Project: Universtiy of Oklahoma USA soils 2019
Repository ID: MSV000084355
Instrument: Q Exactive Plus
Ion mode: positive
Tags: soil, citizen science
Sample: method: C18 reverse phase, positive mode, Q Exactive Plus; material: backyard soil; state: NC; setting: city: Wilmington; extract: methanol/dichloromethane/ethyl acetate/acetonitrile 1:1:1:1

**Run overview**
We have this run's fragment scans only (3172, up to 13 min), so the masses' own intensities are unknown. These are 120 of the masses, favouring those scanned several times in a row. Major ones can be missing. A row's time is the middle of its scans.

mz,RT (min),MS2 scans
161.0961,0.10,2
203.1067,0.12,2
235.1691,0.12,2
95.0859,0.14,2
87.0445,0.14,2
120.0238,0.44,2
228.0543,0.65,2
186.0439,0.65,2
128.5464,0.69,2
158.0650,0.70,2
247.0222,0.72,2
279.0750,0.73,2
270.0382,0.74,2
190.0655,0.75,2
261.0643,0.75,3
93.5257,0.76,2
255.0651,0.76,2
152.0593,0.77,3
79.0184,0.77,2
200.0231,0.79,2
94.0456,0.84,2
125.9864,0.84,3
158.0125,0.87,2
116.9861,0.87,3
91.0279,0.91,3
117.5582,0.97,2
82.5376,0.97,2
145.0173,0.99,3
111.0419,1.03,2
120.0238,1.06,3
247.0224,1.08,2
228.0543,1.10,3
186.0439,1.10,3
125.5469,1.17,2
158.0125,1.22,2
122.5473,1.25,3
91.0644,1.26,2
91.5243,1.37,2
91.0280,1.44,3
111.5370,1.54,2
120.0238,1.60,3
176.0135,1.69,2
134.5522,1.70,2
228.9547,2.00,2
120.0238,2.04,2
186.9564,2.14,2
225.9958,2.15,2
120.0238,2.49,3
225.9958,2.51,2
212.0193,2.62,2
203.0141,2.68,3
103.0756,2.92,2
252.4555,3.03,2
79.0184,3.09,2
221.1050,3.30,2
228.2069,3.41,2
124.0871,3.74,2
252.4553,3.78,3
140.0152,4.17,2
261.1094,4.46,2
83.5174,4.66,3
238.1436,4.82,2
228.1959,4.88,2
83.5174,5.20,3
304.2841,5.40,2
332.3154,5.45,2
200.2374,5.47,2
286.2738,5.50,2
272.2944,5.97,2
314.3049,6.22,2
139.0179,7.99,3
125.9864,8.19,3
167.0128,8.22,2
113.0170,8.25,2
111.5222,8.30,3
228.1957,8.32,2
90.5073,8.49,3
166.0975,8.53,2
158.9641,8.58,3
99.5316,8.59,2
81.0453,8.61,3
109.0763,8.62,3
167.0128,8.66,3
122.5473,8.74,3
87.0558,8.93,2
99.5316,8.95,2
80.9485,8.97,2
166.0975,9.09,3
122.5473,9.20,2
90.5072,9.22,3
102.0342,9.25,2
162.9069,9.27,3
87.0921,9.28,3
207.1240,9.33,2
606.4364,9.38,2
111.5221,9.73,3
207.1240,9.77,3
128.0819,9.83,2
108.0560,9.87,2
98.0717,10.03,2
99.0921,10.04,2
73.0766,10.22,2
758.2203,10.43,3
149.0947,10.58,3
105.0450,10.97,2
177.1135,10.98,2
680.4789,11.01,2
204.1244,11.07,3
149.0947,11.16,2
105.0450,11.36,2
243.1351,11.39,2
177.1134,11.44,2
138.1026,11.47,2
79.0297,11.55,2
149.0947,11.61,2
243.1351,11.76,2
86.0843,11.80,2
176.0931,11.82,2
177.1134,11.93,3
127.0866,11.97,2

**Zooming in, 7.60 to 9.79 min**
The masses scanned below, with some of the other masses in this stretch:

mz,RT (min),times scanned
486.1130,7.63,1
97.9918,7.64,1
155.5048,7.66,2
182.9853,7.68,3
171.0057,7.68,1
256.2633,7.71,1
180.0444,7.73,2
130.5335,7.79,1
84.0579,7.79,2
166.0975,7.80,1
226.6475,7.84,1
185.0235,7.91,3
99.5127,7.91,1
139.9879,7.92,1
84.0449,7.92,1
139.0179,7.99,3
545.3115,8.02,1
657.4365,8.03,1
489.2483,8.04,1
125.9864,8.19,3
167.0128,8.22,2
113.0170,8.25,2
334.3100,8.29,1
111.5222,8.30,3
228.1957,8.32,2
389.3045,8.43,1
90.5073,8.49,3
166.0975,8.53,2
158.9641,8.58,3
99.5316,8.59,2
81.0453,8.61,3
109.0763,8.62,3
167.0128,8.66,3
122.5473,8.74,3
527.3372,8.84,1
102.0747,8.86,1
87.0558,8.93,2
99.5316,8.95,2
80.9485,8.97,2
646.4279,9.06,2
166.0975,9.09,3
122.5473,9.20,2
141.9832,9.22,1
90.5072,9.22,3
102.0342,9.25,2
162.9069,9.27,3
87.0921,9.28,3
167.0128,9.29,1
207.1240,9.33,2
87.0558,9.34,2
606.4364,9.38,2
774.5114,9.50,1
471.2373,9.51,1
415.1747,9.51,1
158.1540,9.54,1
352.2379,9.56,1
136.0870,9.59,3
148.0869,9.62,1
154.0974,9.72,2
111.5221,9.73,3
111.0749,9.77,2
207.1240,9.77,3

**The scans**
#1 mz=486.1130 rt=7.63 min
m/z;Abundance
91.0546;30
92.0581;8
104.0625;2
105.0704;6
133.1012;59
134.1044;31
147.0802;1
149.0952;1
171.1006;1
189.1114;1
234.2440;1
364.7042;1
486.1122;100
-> Fragments with one fitting formula: 133.1012 C10H13+, 105.0704 C8H9+, 91.0546 C7H7+.

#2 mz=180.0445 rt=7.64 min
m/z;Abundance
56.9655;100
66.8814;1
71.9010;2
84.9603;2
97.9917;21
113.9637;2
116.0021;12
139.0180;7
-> Reads as calcium adduct ion (CaC6H10N3O+).

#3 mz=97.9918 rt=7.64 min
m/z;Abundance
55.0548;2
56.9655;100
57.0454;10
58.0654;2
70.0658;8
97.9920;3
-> Reads as inorganic or metal-containing ion. This scan alone may not settle the call.

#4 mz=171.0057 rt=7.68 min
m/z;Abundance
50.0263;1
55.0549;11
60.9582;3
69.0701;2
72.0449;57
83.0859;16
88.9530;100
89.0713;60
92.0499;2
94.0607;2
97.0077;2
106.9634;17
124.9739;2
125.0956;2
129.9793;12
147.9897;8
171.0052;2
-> Ion formula probably C8H4NaO3+. Another ion of the same compound would help confirm this. Much of the strong signal is not assigned to this ion.

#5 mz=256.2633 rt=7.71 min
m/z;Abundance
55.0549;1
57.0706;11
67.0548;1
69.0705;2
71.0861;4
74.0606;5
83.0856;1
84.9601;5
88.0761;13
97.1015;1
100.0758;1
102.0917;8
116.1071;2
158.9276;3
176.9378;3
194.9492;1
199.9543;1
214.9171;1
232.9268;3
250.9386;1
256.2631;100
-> [M+H]+ of C16H33NO; a weak lead is Palmitamide, CCCCCCCCCCCCCCCC(N)=O or something close to it. Likely class: Fatty Acyls.
Assigned peaks:
  55.0549 C4H7+
  57.0706 C4H9+
  67.0548 C5H7+
  69.0705 C5H9+
  71.0861 C5H11+
  74.0606 C3H8NO+
  83.0856 C6H11+
  88.0761 C4H10NO+
  100.0758 C5H10NO+
  102.0917 C5H12NO+
  116.1071 C6H14NO+
  256.2631 precursor

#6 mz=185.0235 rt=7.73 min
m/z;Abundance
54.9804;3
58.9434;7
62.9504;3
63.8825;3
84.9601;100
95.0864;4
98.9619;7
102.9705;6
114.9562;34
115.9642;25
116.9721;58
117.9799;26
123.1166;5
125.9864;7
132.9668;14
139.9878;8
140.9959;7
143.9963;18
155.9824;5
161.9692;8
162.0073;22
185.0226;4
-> Reads as inorganic or metal-containing ion.

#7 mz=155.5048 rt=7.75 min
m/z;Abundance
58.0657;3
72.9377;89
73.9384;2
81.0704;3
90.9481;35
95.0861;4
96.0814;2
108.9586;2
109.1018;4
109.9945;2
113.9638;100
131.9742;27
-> Reads as inorganic or metal-containing ion.

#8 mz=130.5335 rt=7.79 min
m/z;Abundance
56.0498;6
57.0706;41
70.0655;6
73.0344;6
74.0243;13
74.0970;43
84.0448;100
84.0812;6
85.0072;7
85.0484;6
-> No confident match or formula.

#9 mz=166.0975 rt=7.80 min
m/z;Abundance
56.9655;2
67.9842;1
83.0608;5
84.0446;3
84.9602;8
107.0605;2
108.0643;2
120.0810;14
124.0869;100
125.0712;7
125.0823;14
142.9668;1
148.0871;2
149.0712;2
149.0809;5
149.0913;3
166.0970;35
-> Ion C8H12N3O+, likely [M+H]+ of C8H11N3O; structure open.
Assigned peaks:
  83.0608 C4H7N2+ (loss of C4H5NO)
  124.0869 C6H10N3+ (loss of C2H2O)
  125.0712 C6H9N2O+ (loss of C2H3N)
  166.0970 precursor

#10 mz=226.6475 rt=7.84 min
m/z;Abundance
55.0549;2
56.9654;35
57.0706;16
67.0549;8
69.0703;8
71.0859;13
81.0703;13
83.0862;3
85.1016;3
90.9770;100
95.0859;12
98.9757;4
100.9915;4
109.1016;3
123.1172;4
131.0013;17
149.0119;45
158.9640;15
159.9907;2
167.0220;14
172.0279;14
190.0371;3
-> No confident match or formula.

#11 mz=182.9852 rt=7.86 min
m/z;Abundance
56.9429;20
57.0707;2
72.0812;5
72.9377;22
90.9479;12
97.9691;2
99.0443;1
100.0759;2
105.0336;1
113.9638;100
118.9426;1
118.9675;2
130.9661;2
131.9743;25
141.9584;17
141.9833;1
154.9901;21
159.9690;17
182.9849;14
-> Reads as inorganic or metal-containing ion.

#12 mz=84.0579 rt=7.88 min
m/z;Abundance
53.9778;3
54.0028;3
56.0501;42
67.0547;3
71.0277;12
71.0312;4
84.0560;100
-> Fragments with one fitting formula: 67.0547 C5H7+, 56.0501 C3H6N+.

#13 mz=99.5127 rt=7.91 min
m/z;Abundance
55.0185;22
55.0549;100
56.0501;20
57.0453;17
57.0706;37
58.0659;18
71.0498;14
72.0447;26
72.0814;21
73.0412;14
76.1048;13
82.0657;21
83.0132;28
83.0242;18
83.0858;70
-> No annotation.

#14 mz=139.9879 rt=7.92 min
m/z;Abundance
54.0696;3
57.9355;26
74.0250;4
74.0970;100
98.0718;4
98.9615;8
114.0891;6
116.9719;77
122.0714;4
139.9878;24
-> Reads as inorganic or metal-containing ion. This scan alone may not settle the call.

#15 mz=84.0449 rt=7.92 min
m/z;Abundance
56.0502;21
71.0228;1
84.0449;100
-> Ion C4H6NO+, likely [M+H]+ of C4H5NO; structure open. This scan alone may not settle the call.
Assigned peaks:
  56.0502 C3H6N+ (loss of CO)
  84.0449 precursor

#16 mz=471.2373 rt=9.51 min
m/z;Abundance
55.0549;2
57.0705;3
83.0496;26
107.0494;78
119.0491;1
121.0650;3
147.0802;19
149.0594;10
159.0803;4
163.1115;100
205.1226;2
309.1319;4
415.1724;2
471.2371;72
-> The ion is C27H35O7+.
Assigned peaks:
  83.0496 C5H7O+
  107.0494 C7H7O+
  147.0802 C10H11O+
  149.0594 C9H9O2+
  159.0803 C11H11O+
  163.1115 C11H15O+
  471.2371 precursor

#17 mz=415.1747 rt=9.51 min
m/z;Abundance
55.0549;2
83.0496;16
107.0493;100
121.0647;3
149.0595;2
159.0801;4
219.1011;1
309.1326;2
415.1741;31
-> The ion is best explained as C23H27O7+.
Assigned peaks:
  83.0496 C5H7O+
  107.0493 C7H7O+
  415.1741 precursor

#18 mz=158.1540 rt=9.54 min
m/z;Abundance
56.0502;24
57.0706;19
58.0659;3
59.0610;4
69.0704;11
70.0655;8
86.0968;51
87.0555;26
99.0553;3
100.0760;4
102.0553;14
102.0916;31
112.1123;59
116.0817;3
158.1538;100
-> Ion C9H20NO+, likely [M+H]+ of C9H19NO; structure open.
Assigned peaks:
  56.0502 C3H6N+
  57.0706 C4H9+
  58.0659 C3H8N+
  69.0704 C5H9+ (loss of C4H11NO)
  70.0655 C4H8N+ (loss of C5H12O)
  86.0968 C5H12N+ (loss of C4H8O)
  100.0760 C5H10NO+ (loss of C4H10)
  102.0916 C5H12NO+ (loss of C4H8)
  112.1123 C7H14N+ (loss of C2H6O)
  158.1538 precursor

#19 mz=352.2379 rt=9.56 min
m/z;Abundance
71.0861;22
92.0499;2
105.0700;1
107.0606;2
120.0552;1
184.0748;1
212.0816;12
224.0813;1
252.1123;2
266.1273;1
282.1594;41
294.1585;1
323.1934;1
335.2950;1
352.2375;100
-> C22H29N3O, [M+H]+, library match (level 2). SMILES CCC(C)(C)c1cc(-n2nc3ccccc3n2)c(O)c(C(C)(C)CC)c1. Class: Organoheterocyclic compounds > Azoles.
Assigned peaks:
  71.0861 C5H11+ (*C(C)(C)CC)
  92.0499 C6H6N+
  105.0700 C8H9+
  107.0606 C6H7N2+
  120.0552 C6H6N3+ (*n1nc2ccccc2n1)
  212.0816 C12H10N3O+
  224.0813 C13H10N3O+
  252.1123 C15H14N3O+
  282.1594 C17H20N3O+ (loss of C5H10)
  352.2375 precursor

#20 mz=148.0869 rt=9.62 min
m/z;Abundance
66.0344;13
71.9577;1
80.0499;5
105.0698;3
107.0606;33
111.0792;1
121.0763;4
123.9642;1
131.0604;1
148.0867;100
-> The ion is C8H10N3+.
Assigned peaks:
  66.0344 C4H4N+ (loss of C4H6N2)
  80.0499 C5H6N+ (loss of C3H4N2)
  107.0606 C6H7N2+ (loss of C2H3N)
  121.0763 C7H9N2+ (loss of HCN)
  148.0867 precursor

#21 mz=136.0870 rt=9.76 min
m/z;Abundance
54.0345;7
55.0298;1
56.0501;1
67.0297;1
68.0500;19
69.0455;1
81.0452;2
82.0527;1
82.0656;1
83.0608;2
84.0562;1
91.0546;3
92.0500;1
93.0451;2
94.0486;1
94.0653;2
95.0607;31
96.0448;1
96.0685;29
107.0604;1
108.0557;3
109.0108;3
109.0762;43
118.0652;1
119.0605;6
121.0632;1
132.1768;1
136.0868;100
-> The ion is C7H10N3+.
Assigned peaks:
  54.0345 C3H4N+ (loss of C4H6N2)
  68.0500 C4H6N+ (loss of C3H4N2)
  81.0452 C4H5N2+ (loss of C3H5N)
  83.0608 C4H7N2+ (loss of C3H3N)
  93.0451 C5H5N2+ (loss of C2H5N)
  94.0653 C6H8N+ (loss of CH2N2)
  95.0607 C5H7N2+ (loss of C2H3N)
  108.0557 C5H6N3+ (loss of C2H4)
  109.0762 C6H9N2+ (loss of HCN)
  119.0605 C7H7N2+ (loss of NH3)
  136.0868 precursor

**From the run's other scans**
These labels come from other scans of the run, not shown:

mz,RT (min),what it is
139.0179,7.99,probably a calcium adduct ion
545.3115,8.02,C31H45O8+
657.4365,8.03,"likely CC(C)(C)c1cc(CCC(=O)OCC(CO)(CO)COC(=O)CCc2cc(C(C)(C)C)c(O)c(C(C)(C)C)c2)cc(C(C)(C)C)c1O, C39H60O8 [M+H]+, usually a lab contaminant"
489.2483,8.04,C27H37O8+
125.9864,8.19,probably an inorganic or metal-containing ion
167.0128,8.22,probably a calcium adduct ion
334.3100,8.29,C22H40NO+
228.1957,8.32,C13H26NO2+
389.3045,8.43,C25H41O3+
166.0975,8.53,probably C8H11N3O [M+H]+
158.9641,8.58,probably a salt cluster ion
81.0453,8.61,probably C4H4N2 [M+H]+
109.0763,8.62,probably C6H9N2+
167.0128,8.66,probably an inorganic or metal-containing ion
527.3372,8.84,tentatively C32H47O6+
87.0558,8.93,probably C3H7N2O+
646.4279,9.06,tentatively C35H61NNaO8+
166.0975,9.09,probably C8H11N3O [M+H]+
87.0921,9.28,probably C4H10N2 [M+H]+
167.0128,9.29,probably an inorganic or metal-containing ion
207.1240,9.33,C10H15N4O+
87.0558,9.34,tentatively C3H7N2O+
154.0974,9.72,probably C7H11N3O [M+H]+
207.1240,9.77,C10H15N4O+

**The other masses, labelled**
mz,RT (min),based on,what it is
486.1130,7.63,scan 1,unknown
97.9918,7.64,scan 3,probably an inorganic or metal-containing ion
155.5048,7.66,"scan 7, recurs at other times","probably an inorganic or metal-containing ion (perhaps background, or a peak's tail)"
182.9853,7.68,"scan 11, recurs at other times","probably an inorganic or metal-containing ion (perhaps background, or a peak's tail)"
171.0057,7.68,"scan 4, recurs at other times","tentatively C8H4NaO3+ (the spectrum may be mixed) (perhaps background, or a peak's tail)"
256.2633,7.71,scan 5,"tentatively Palmitamide or an isomer, C16H33NO [M+H]+, usually a lab contaminant"
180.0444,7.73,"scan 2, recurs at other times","probably a calcium adduct ion (perhaps background, or a peak's tail)"
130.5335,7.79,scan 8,unknown
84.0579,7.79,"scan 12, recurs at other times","unknown (perhaps background, or a peak's tail)"
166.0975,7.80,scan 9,probably C8H11N3O [M+H]+
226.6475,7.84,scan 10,unknown
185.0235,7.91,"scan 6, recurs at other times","probably an inorganic or metal-containing ion (perhaps background, or a peak's tail)"
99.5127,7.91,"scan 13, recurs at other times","unknown (perhaps background, or a peak's tail)"
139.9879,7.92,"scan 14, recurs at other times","probably an inorganic or metal-containing ion (perhaps background, or a peak's tail)"
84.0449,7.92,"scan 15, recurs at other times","probably C4H5NO [M+H]+ (perhaps background, or a peak's tail)"
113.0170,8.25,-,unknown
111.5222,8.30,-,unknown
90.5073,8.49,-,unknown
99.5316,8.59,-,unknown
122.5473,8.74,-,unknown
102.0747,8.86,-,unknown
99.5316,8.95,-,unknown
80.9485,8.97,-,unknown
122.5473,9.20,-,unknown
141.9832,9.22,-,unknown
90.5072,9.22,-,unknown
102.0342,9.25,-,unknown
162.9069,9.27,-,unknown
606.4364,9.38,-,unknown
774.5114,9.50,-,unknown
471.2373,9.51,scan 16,C27H35O7+
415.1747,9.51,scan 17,C23H27O7+
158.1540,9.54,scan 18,probably C9H19NO [M+H]+
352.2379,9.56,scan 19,"putatively CCC(C)(C)c1cc(-n2nc3ccccc3n2)c(O)c(C(C)(C)CC)c1, C22H29N3O [M+H]+, usually a lab contaminant"
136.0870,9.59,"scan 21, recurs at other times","C7H10N3+ (perhaps background, or a peak's tail)"
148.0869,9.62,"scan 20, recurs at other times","C8H10N3+ (perhaps background, or a peak's tail)"
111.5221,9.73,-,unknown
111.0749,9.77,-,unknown